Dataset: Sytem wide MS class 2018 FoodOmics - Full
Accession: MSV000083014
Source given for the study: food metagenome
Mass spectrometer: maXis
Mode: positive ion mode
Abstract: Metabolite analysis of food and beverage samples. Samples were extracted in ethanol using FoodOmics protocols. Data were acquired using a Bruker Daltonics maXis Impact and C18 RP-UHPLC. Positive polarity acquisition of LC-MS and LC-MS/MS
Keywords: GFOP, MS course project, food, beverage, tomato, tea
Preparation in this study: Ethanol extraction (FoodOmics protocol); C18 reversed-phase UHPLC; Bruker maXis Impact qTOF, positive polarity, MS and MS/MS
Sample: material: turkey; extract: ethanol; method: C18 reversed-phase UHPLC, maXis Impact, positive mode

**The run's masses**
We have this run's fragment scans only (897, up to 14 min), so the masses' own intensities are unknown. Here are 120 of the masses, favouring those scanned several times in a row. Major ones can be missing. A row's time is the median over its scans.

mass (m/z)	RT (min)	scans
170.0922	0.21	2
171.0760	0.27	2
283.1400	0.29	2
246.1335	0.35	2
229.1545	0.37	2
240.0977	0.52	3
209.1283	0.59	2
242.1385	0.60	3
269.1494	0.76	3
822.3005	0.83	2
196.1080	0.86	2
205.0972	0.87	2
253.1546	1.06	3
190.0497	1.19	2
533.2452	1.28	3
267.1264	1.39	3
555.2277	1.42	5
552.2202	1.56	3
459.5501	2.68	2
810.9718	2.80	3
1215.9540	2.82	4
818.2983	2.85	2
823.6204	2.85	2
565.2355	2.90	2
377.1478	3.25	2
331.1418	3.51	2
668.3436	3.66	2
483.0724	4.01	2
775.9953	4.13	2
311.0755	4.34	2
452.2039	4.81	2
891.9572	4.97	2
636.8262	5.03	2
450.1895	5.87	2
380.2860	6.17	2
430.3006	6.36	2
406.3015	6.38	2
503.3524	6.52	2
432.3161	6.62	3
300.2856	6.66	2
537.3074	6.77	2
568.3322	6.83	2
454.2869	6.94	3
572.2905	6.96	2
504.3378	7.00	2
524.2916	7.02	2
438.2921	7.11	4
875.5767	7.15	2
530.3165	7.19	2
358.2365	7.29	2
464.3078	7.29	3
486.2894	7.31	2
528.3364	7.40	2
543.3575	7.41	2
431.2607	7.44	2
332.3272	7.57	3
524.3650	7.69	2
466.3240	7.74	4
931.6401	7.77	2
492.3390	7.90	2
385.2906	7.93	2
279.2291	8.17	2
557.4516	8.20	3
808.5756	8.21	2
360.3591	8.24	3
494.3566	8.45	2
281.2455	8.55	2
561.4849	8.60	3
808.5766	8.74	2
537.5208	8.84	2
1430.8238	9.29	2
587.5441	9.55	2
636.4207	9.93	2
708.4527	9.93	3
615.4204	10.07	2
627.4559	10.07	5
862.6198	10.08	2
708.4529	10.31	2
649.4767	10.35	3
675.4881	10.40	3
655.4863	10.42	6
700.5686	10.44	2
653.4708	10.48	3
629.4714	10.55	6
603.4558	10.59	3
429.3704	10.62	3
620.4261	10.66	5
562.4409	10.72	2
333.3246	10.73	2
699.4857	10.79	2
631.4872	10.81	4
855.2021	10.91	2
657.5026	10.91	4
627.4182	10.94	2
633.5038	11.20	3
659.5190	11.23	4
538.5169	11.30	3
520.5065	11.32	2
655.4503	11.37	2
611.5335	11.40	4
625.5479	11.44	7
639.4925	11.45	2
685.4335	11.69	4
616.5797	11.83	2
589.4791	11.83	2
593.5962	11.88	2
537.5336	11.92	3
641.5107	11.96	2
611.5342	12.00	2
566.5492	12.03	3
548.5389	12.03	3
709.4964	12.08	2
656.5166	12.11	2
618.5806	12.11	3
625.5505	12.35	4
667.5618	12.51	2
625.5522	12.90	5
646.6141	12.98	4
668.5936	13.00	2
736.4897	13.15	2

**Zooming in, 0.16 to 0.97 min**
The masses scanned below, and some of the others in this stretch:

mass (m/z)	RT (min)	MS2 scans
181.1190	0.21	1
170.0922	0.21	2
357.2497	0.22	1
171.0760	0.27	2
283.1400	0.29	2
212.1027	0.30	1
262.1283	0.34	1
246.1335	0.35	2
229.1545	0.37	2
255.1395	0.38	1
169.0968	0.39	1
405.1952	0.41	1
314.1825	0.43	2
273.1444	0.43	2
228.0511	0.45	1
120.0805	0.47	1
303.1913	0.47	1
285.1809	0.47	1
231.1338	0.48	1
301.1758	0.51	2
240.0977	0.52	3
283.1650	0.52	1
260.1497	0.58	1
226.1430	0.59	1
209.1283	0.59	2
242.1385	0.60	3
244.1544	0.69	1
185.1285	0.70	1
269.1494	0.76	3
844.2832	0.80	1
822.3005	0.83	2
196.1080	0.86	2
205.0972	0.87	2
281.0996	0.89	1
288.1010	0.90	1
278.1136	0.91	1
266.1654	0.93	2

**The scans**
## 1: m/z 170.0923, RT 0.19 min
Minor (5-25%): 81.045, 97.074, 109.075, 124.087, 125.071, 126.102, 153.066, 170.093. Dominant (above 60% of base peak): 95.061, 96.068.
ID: C7H11N3O2, seen as [M+H]+. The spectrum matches 3-methylhistidine, Cn1cncc1CC(N)C(=O)O (MSI level 2). (Carboxylic acids and derivatives).
Peaks: 81.045: C4H5N2+ from *c1cncn1C; 95.061: C5H7N2+ from *Cc1cncn1C; 97.074: C5H9N2+ from *Cc1cncn1C; 109.075: C6H9N2+ loss of CH3NO2; 125.071: C6H9N2O+ loss of CH3NO; 126.102: C6H12N3+ loss of CO2; 153.066: C7H9N2O2+ loss of NH3; 170.093: C7H12N3O2+ (precursor)

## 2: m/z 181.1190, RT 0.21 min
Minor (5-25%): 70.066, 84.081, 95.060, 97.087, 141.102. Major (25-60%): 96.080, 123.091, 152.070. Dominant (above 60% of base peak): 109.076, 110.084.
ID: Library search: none. No confident formula. Small ions: 123.091 C7H11N2+.

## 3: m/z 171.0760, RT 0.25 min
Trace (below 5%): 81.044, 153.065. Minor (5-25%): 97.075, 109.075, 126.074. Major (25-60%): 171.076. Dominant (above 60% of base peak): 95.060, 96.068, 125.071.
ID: [M+H]+ of C7H10N2O3; best candidate, uncertain: 1-methyl-5-imidazolelactic acid, Cn1cncc1CC(O)C(=O)O. Class: Azoles.
Structure candidates for C7H10N2O3 [M+H]+, most likely first: 0.63 1-methyl-5-imidazolelactic acid, Cn1cncc1CC(O)C(=O)O; 0.07 2-hydroxy-3-(1-methylimidazol-4-yl)propanoic acid, Cn1cnc(CC(O)C(=O)O)c1; 0.30 something else
Peaks: 81.044: C4H5N2+ loss of C3H6O3; 95.060: C5H7N2+ loss of C2H4O3; 97.075: C5H9N2+ loss of C2H2O3; 109.075: C6H9N2+ loss of CH2O3; 125.071: C6H9N2O+ loss of CH2O2; 153.065: C7H9N2O2+ loss of H2O; 171.076: C7H11N2O3+ (precursor)

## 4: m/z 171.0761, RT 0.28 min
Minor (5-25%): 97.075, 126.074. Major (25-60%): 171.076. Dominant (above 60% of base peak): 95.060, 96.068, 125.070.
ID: [M+H]+ of C7H10N2O3; best candidate, uncertain: 1-methyl-5-imidazolelactic acid, Cn1cncc1CC(O)C(=O)O. Class: Azoles.
Structure candidates for C7H10N2O3 [M+H]+, most likely first: 0.63 1-methyl-5-imidazolelactic acid, Cn1cncc1CC(O)C(=O)O; 0.07 2-hydroxy-3-(1-methylimidazol-4-yl)propanoic acid, Cn1cnc(CC(O)C(=O)O)c1; 0.30 something else
Peaks: 95.060: C5H7N2+ loss of C2H4O3; 97.075: C5H9N2+ loss of C2H2O3; 125.070: C6H9N2O+ loss of CH2O2; 171.076: C7H11N2O3+ (precursor)

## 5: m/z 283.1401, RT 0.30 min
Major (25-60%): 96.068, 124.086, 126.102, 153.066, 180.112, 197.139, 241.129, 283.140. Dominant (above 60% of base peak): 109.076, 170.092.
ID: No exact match. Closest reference: Anserine, Cn1cncc1CC(NC(=O)CCN)C(=O)O ([M+H]+ 241.1295), shifted by +42.0106 (+C2H2O). 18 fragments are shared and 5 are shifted. Likely C12H18N4O4, observed as [M+H]+. Suggests an acetyl group added. The link is tentative.
Peaks: 109.076: C6H9N2+; 124.086: C6H10N3+; 126.102: C6H12N3+; 153.066: C7H9N2O2+; 180.112: C9H14N3O+; 283.140: C12H19N4O4+ (precursor)

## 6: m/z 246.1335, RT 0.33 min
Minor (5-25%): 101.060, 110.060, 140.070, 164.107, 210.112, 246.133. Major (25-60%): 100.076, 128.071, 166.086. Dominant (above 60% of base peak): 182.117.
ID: Ion formula probably C11H20NO5+.
Peaks: 100.076: C5H10NO+; 101.060: C5H9O2+; 110.060: C6H8NO+; 128.071: C6H10NO2+; 140.070: C7H10NO2+; 164.107: C10H14NO+; 166.086: C9H12NO2+; 182.117: C10H16NO2+ loss of CH2O2 + H2O; 210.112: C11H16NO3+ loss of 2 H2O; 246.133: C11H20NO5+ (precursor)

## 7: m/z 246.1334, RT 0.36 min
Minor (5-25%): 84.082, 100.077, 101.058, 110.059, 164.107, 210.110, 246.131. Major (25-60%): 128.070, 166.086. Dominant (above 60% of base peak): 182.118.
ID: Ion formula probably C11H20NO5+.

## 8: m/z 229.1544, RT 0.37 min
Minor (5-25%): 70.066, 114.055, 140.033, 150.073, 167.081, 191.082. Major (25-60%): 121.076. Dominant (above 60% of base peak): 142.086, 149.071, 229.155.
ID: [M]+ of C11H21N2O3; best candidate, uncertain: Tmap, CC(C(=O)N1CCCC1C(=O)[O-])[N+](C)(C)C. A better scan would help confirm this.
Structure candidates for C11H20N2O3 [M]+, most likely first: 0.63 Tmap, CC(C(=O)N1CCCC1C(=O)[O-])[N+](C)(C)C; 0.37 something else
Peaks: 114.055: C5H8NO2+; 121.076: C7H9N2+; 142.086: C7H12NO2+ loss of C4H9NO; 149.071: C8H9N2O+; 167.081: C8H11N2O2+; 229.155: C11H21N2O3+ (precursor)

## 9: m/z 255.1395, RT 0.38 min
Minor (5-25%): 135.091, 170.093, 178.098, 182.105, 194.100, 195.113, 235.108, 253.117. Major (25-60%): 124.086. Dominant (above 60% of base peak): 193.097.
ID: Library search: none. No confident formula.

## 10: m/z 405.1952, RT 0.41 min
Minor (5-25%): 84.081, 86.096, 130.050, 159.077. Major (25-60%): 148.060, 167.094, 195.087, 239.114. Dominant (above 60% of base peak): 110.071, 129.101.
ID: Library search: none. No confident formula. Small ions: 86.096 C5H12N+, 84.081 C5H10N+. Commonly read as 86.096 (leucine or isoleucine immonium), 84.081 (lysine or pipecolate immonium), though other structures fit.

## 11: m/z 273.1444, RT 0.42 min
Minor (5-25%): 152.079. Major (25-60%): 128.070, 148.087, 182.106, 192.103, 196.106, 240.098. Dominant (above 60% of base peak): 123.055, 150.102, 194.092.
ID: C12H21N2O5+; most likely C12H20N2O5 as [M+H]+. No structure assigned. Class: Diazines. A better scan would help confirm this.
Structure candidates for C12H20N2O5 [M+H]+, most likely first: 0.15 4-[5-(3,4-dihydroxybutyl)pyrazin-2-yl]butane-1,2,3-triol, OCC(O)CCc1cnc(CC(O)C(O)CO)cn1; 0.85 something else
Peaks: 123.055: C6H7N2O+; 128.070: C6H10NO2+

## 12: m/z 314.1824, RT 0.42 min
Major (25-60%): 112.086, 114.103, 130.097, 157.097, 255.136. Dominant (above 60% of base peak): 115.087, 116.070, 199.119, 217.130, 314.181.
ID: C13H24N5O4+; most likely C13H23N5O4 as [M+H]+. No structure assigned. Class: Polypeptides.
Structure candidates for C13H23N5O4 [M+H]+, most likely first: 0.21 CC(=O)NC(CCCNC(=N)N)C(=O)N1CCCC1C(=O)O (in silico); 0.79 something else
Peaks: 112.086: C5H10N3+; 115.087: C5H11N2O+; 116.070: C5H10NO2+; 130.097: C5H12N3O+; 157.097: C7H13N2O2+; 314.181: C13H24N5O4+ (precursor)

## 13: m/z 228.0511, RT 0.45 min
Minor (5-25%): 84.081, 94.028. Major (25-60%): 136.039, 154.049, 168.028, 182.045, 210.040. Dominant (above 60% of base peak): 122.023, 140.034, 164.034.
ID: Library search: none. Candidate ion formulas, none certain: C9H11ClN3O2+ 0.74; C8H11N3O3P+ 0.11. The first would be C9H10ClN3O2 as [M+H]+. Assuming C9H11ClN3O2+: assigned ions: 210.040 C9H9ClN3O+, 182.045 C8H9ClN3+, 136.039 C7H6NO2+, 122.023 C6H4NO2+, 94.028 C5H4NO+, 84.081 C5H10N+. Mass differences fit H2O to 210.040, CH2O2 to 182.045.

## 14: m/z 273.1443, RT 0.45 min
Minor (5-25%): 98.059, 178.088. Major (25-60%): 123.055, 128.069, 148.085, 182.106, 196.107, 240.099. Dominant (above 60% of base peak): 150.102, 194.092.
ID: Ion formula probably C12H21N2O5+. A better scan would help confirm this.
Structure candidates for C12H20N2O5 [M+H]+, most likely first: 0.12 4-[5-(3,4-dihydroxybutyl)pyrazin-2-yl]butane-1,2,3-triol, OCC(O)CCc1cnc(CC(O)C(O)CO)cn1; 0.88 something else
Peaks: 98.059: C5H8NO+; 123.055: C6H7N2O+; 128.069: C6H10NO2+

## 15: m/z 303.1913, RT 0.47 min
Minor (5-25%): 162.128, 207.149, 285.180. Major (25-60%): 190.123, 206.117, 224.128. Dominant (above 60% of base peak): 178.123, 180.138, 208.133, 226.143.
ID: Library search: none. Candidate ion formulas, none certain: C14H27N2O5+ 0.15. Mass differences fit H2O to 285.180.

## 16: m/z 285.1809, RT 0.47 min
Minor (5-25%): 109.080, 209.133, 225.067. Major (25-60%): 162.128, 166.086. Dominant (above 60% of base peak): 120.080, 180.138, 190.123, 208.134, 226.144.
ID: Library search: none. No confident formula. Small ions: 120.080 C8H10N+. Commonly read as 120.080 (phenylalanine immonium), though other structures fit.

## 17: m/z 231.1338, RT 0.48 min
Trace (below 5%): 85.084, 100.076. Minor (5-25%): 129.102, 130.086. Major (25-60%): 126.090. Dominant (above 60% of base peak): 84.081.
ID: [M+H]+ of C10H18N2O4, probably N,N'-Diacetyl-lysine, CC(=O)NCCCCC(NC(C)=O)C(=O)O. Class: Carboxylic acids and derivatives.
Structure candidates for C10H18N2O4 [M+H]+, most likely first: 0.74 N,N'-Diacetyl-lysine, CC(=O)NCCCCC(NC(C)=O)C(=O)O; 0.26 something else
Peaks: 84.081: C5H10N+; 100.076: C5H10NO+ from *CCCNC(C)=O; 126.090: C7H12NO+; 129.102: C6H13N2O+; 130.086: C6H12NO2+

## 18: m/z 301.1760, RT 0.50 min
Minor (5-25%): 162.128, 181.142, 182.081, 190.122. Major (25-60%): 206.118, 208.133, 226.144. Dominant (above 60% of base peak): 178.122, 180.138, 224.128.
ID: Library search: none. No confident formula. Mass differences fit C2H5NO2 to 226.144.

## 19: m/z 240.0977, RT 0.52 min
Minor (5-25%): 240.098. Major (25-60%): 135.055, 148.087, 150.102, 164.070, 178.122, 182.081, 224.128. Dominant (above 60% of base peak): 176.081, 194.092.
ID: C10H14N3O4+; most likely C10H13N3O4 as [M+H]+. No structure assigned. Class: Carboxylic acids and derivatives.
Peaks: 135.055: C7H7N2O+; 148.087: C8H10N3+ loss of C2H4O4; 150.102: C8H12N3+ loss of C2H2O4; 164.070: C9H10NO2+ loss of CH4N2O2; 176.081: C9H10N3O+ loss of CH2O2 + H2O; 182.081: C9H12NO3+ loss of CH2N2O; 194.092: C9H12N3O2+ loss of CH2O2; 240.098: C10H14N3O4+ (precursor)

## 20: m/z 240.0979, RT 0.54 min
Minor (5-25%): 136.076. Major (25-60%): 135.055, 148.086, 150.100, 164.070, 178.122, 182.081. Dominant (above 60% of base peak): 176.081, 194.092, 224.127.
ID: C10H14N3O4+; most likely C10H13N3O4 as [M+H]+. No structure assigned. Class: Carboxylic acids and derivatives.
Peaks: 135.055: C7H7N2O+; 136.076: C8H10NO+; 148.086: C8H10N3+ loss of C2H4O4; 150.100: C8H12N3+ loss of C2H2O4; 164.070: C9H10NO2+ loss of CH4N2O2; 176.081: C9H10N3O+ loss of CH2O2 + H2O; 182.081: C9H12NO3+ loss of CH2N2O; 194.092: C9H12N3O2+ loss of CH2O2

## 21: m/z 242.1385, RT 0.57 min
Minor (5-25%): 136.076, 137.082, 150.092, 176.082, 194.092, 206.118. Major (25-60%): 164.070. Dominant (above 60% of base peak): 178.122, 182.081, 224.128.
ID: C12H20NO4+; most likely C12H19NO4 as [M+H]+. No structure assigned.
Peaks: 136.076: C8H10NO+; 164.070: C9H10NO2+; 178.122: C11H16NO+ loss of CH2O2 + H2O; 182.081: C9H12NO3+ loss of C3H8O; 206.118: C12H16NO2+ loss of 2 H2O; 224.128: C12H18NO3+ loss of H2O

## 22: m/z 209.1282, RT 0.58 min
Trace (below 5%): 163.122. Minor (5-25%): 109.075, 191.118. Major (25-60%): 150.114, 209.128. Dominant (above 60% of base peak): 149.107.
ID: Composition C11H17N2O2+; not identified further.
Peaks: 109.075: C6H9N2+; 149.107: C9H13N2+ loss of C2H4O2; 163.122: C10H15N2+ loss of CH2O2; 191.118: C11H15N2O+ loss of H2O; 209.128: C11H17N2O2+ (precursor)

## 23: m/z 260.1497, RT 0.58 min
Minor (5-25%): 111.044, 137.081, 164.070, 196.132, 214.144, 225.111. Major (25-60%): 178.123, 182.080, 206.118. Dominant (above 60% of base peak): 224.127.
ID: Ion formula probably C12H22NO5+.
Peaks: 111.044: C6H7O2+; 137.081: C5H13O4+; 164.070: C9H10NO2+; 178.123: C11H16NO+; 182.080: C9H12NO3+; 196.132: C11H18NO2+ loss of CH2O2 + H2O; 214.144: C11H20NO3+ loss of CH2O2; 224.127: C12H18NO3+ loss of 2 H2O; 225.111: C12H17O4+ loss of H2O + NH3

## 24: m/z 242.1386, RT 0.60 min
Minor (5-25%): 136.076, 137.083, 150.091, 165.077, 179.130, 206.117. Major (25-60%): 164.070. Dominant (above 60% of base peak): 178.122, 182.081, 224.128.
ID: C12H20NO4+; most likely C12H19NO4 as [M+H]+. No structure assigned.
Peaks: 136.076: C8H10NO+; 150.091: C9H12NO+ loss of C3H8O3; 164.070: C9H10NO2+; 178.122: C11H16NO+ loss of CH2O2 + H2O; 182.081: C9H12NO3+ loss of C3H8O; 206.117: C12H16NO2+ loss of 2 H2O; 224.128: C12H18NO3+ loss of H2O

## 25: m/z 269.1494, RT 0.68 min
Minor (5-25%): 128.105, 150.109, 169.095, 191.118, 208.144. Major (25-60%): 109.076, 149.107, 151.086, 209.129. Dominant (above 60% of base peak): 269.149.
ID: C13H21N2O4+; most likely C13H20N2O4 as [M+H]+. No structure assigned. A better scan would help confirm this.
Peaks: 109.076: C6H9N2+; 128.105: C7H14NO+; 149.107: C9H13N2+; 151.086: C8H11N2O+; 169.095: C8H13N2O2+; 269.149: C13H21N2O4+ (precursor)

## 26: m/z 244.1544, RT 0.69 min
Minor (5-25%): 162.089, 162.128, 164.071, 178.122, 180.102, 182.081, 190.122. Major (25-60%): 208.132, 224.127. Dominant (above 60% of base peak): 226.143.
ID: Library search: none. Candidate ion formulas, none certain: C12H22NO4+ 0.88. The first would be C12H21NO4 as [M+H]+. Assuming C12H22NO4+: assigned ions: 226.143 C12H20NO3+, 208.132 C12H18NO2+, 190.122 C12H16NO+, 182.081 C9H12NO3+, 180.102 C10H14NO2+, 178.122 C11H16NO+, 162.128 C11H16N+, 162.089 C10H12NO+. Mass differences fit H2O to 226.143, 2 H2O to 208.132, 3 H2O to 190.122.

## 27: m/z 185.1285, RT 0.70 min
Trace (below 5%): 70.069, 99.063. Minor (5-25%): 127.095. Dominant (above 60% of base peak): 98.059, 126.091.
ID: [M+H]+ of C9H16N2O2; best candidate, uncertain: N-[3-(2-oxopyrrolidin-1-yl)propyl]acetamide, CC(=O)NCCCN1CCCC1=O.
Structure candidates for C9H16N2O2 [M+H]+, most likely first: 0.66 N-[3-(2-oxopyrrolidin-1-yl)propyl]acetamide, CC(=O)NCCCN1CCCC1=O; 0.34 something else
Peaks: 98.059: C5H8NO+ loss of C4H9NO; 126.091: C7H12NO+ loss of C2H5NO

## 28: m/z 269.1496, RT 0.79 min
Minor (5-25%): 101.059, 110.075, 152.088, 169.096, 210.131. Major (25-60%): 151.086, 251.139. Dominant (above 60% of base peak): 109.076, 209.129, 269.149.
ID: C13H21N2O4+; most likely C13H20N2O4 as [M+H]+. No structure assigned.
Peaks: 101.059: C5H9O2+; 109.076: C6H9N2+; 151.086: C8H11N2O+; 169.096: C8H13N2O2+; 209.129: C11H17N2O2+ loss of C2H4O2; 251.139: C13H19N2O3+ loss of H2O; 269.149: C13H21N2O4+ (precursor)

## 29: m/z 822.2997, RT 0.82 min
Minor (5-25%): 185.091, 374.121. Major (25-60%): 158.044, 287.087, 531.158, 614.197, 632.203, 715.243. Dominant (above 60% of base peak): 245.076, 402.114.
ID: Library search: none. No confident formula.

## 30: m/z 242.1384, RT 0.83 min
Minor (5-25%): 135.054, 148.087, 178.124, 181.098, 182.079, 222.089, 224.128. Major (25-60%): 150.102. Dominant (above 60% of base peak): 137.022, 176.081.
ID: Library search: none. Candidate ion formulas, none certain: C12H20NO4+ 0.71. The first would be C12H19NO4 as [M+H]+. Assuming C12H20NO4+: peaks explained: 224.128 C12H18NO3+, 182.079 C9H12NO3+. Mass differences fit H2O to 224.128.

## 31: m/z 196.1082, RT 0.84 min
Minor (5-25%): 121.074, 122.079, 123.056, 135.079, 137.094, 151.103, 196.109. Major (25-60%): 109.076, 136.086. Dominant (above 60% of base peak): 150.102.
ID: C9H14N3O2+; most likely C9H13N3O2 as [M+H]+. No structure assigned. Class: Carboxylic acids and derivatives.
Peaks: 109.076: C6H9N2+ loss of C3H5NO2; 121.074: C7H9N2+ loss of C2H5NO2; 123.056: C6H7N2O+ loss of C3H7NO; 136.086: C7H10N3+ loss of C2H4O2; 150.102: C8H12N3+ loss of CH2O2

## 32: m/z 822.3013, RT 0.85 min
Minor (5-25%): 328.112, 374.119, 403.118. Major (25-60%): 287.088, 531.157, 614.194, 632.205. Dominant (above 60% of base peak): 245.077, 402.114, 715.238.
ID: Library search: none. No confident formula.

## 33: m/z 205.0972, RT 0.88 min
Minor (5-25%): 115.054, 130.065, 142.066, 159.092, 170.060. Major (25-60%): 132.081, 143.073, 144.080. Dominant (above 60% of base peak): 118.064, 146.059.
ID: [M+H]+ of Tryptophan (C11H12N2O2); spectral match. NC(Cc1c[nH]c2ccccc12)C(=O)O. Class: Indoles and derivatives.
Peaks: 115.054: C9H7+ loss of C2H6N2O2; 118.064: C8H8N+ from *c1c[nH]c2ccccc12; 130.065: C9H8N+ indolylmethyl (quinolinium); 132.081: C9H10N+ from *Cc1c[nH]c2ccccc12; 144.080: C10H10N+ loss of CH3NO2; 146.059: C9H8NO+ loss of C2H5NO; 170.060: C11H8NO+ loss of H2O + NH3

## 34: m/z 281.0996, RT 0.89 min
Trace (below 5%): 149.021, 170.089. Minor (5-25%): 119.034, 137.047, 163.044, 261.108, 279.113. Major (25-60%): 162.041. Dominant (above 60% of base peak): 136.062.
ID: [M+H]+ of C10H12N6O4; best candidate, uncertain: 3-hydroxy-2-(7H-purin-6-ylcarbamoylamino)butanoic acid, CC(O)C(NC(=O)Nc1ncnc2nc[nH]c12)C(=O)O.
Structure candidates for C10H12N6O4 [M+H]+, most likely first: 0.63 3-hydroxy-2-(7H-purin-6-ylcarbamoylamino)butanoic acid, CC(O)C(NC(=O)Nc1ncnc2nc[nH]c12)C(=O)O; 0.37 something else

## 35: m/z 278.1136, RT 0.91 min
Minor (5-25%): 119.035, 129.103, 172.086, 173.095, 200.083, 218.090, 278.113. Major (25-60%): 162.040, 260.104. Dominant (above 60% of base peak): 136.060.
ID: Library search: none. No confident formula. Mass differences fit H2O to 260.104. Small ions: 129.103 C6H13N2O+.

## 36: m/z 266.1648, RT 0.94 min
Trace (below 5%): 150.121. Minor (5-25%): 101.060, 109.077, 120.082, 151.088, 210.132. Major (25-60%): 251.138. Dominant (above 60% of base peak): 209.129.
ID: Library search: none. Candidate ion formulas, none certain: C17H20N3+ 0.26. Small ions: 101.060 C5H9O2+.

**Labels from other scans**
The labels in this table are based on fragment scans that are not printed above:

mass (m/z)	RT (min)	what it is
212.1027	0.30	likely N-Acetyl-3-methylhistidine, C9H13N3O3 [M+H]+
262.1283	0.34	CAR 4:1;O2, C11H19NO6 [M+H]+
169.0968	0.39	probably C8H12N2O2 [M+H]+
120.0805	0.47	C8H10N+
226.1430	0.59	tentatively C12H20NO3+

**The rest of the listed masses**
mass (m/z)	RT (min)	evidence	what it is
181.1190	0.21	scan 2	unknown
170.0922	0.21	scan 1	putatively 3-methylhistidine, C7H11N3O2 [M+H]+
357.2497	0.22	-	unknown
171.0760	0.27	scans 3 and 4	tentatively 1-methyl-5-imidazolelactic acid, C7H10N2O3 [M+H]+
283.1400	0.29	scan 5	probably C12H18N4O4 [M+H]+
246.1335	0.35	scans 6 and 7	tentatively C11H20NO5+
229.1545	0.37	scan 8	tentatively Tmap, C11H21N2O3 [M]+
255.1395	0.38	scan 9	unknown
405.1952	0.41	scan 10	unknown
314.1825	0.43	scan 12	probably C13H23N5O4 [M+H]+
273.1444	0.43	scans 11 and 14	probably C12H20N2O5 [M+H]+
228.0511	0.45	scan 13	unknown
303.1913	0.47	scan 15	unknown
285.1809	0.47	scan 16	unknown
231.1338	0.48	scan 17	likely N,N'-Diacetyl-lysine, C10H18N2O4 [M+H]+
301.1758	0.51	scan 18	unknown
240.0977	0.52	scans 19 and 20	probably C10H13N3O4 [M+H]+
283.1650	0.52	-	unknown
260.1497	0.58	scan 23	tentatively C12H22NO5+
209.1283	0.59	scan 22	C11H17N2O2+
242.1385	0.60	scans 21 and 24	probably C12H19NO4 [M+H]+
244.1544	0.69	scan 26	unknown
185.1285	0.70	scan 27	tentatively N-[3-(2-oxopyrrolidin-1-yl)propyl]acetamide, C9H16N2O2 [M+H]+
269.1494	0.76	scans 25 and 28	probably C13H20N2O4 [M+H]+
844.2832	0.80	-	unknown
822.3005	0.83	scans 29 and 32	unknown
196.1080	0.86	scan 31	probably C9H13N3O2 [M+H]+
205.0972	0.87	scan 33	putatively Tryptophan, C11H12N2O2 [M+H]+
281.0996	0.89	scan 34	tentatively 3-hydroxy-2-(7H-purin-6-ylcarbamoylamino)butanoic acid, C10H12N6O4 [M+H]+
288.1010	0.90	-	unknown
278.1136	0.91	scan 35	unknown
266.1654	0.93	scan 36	unknown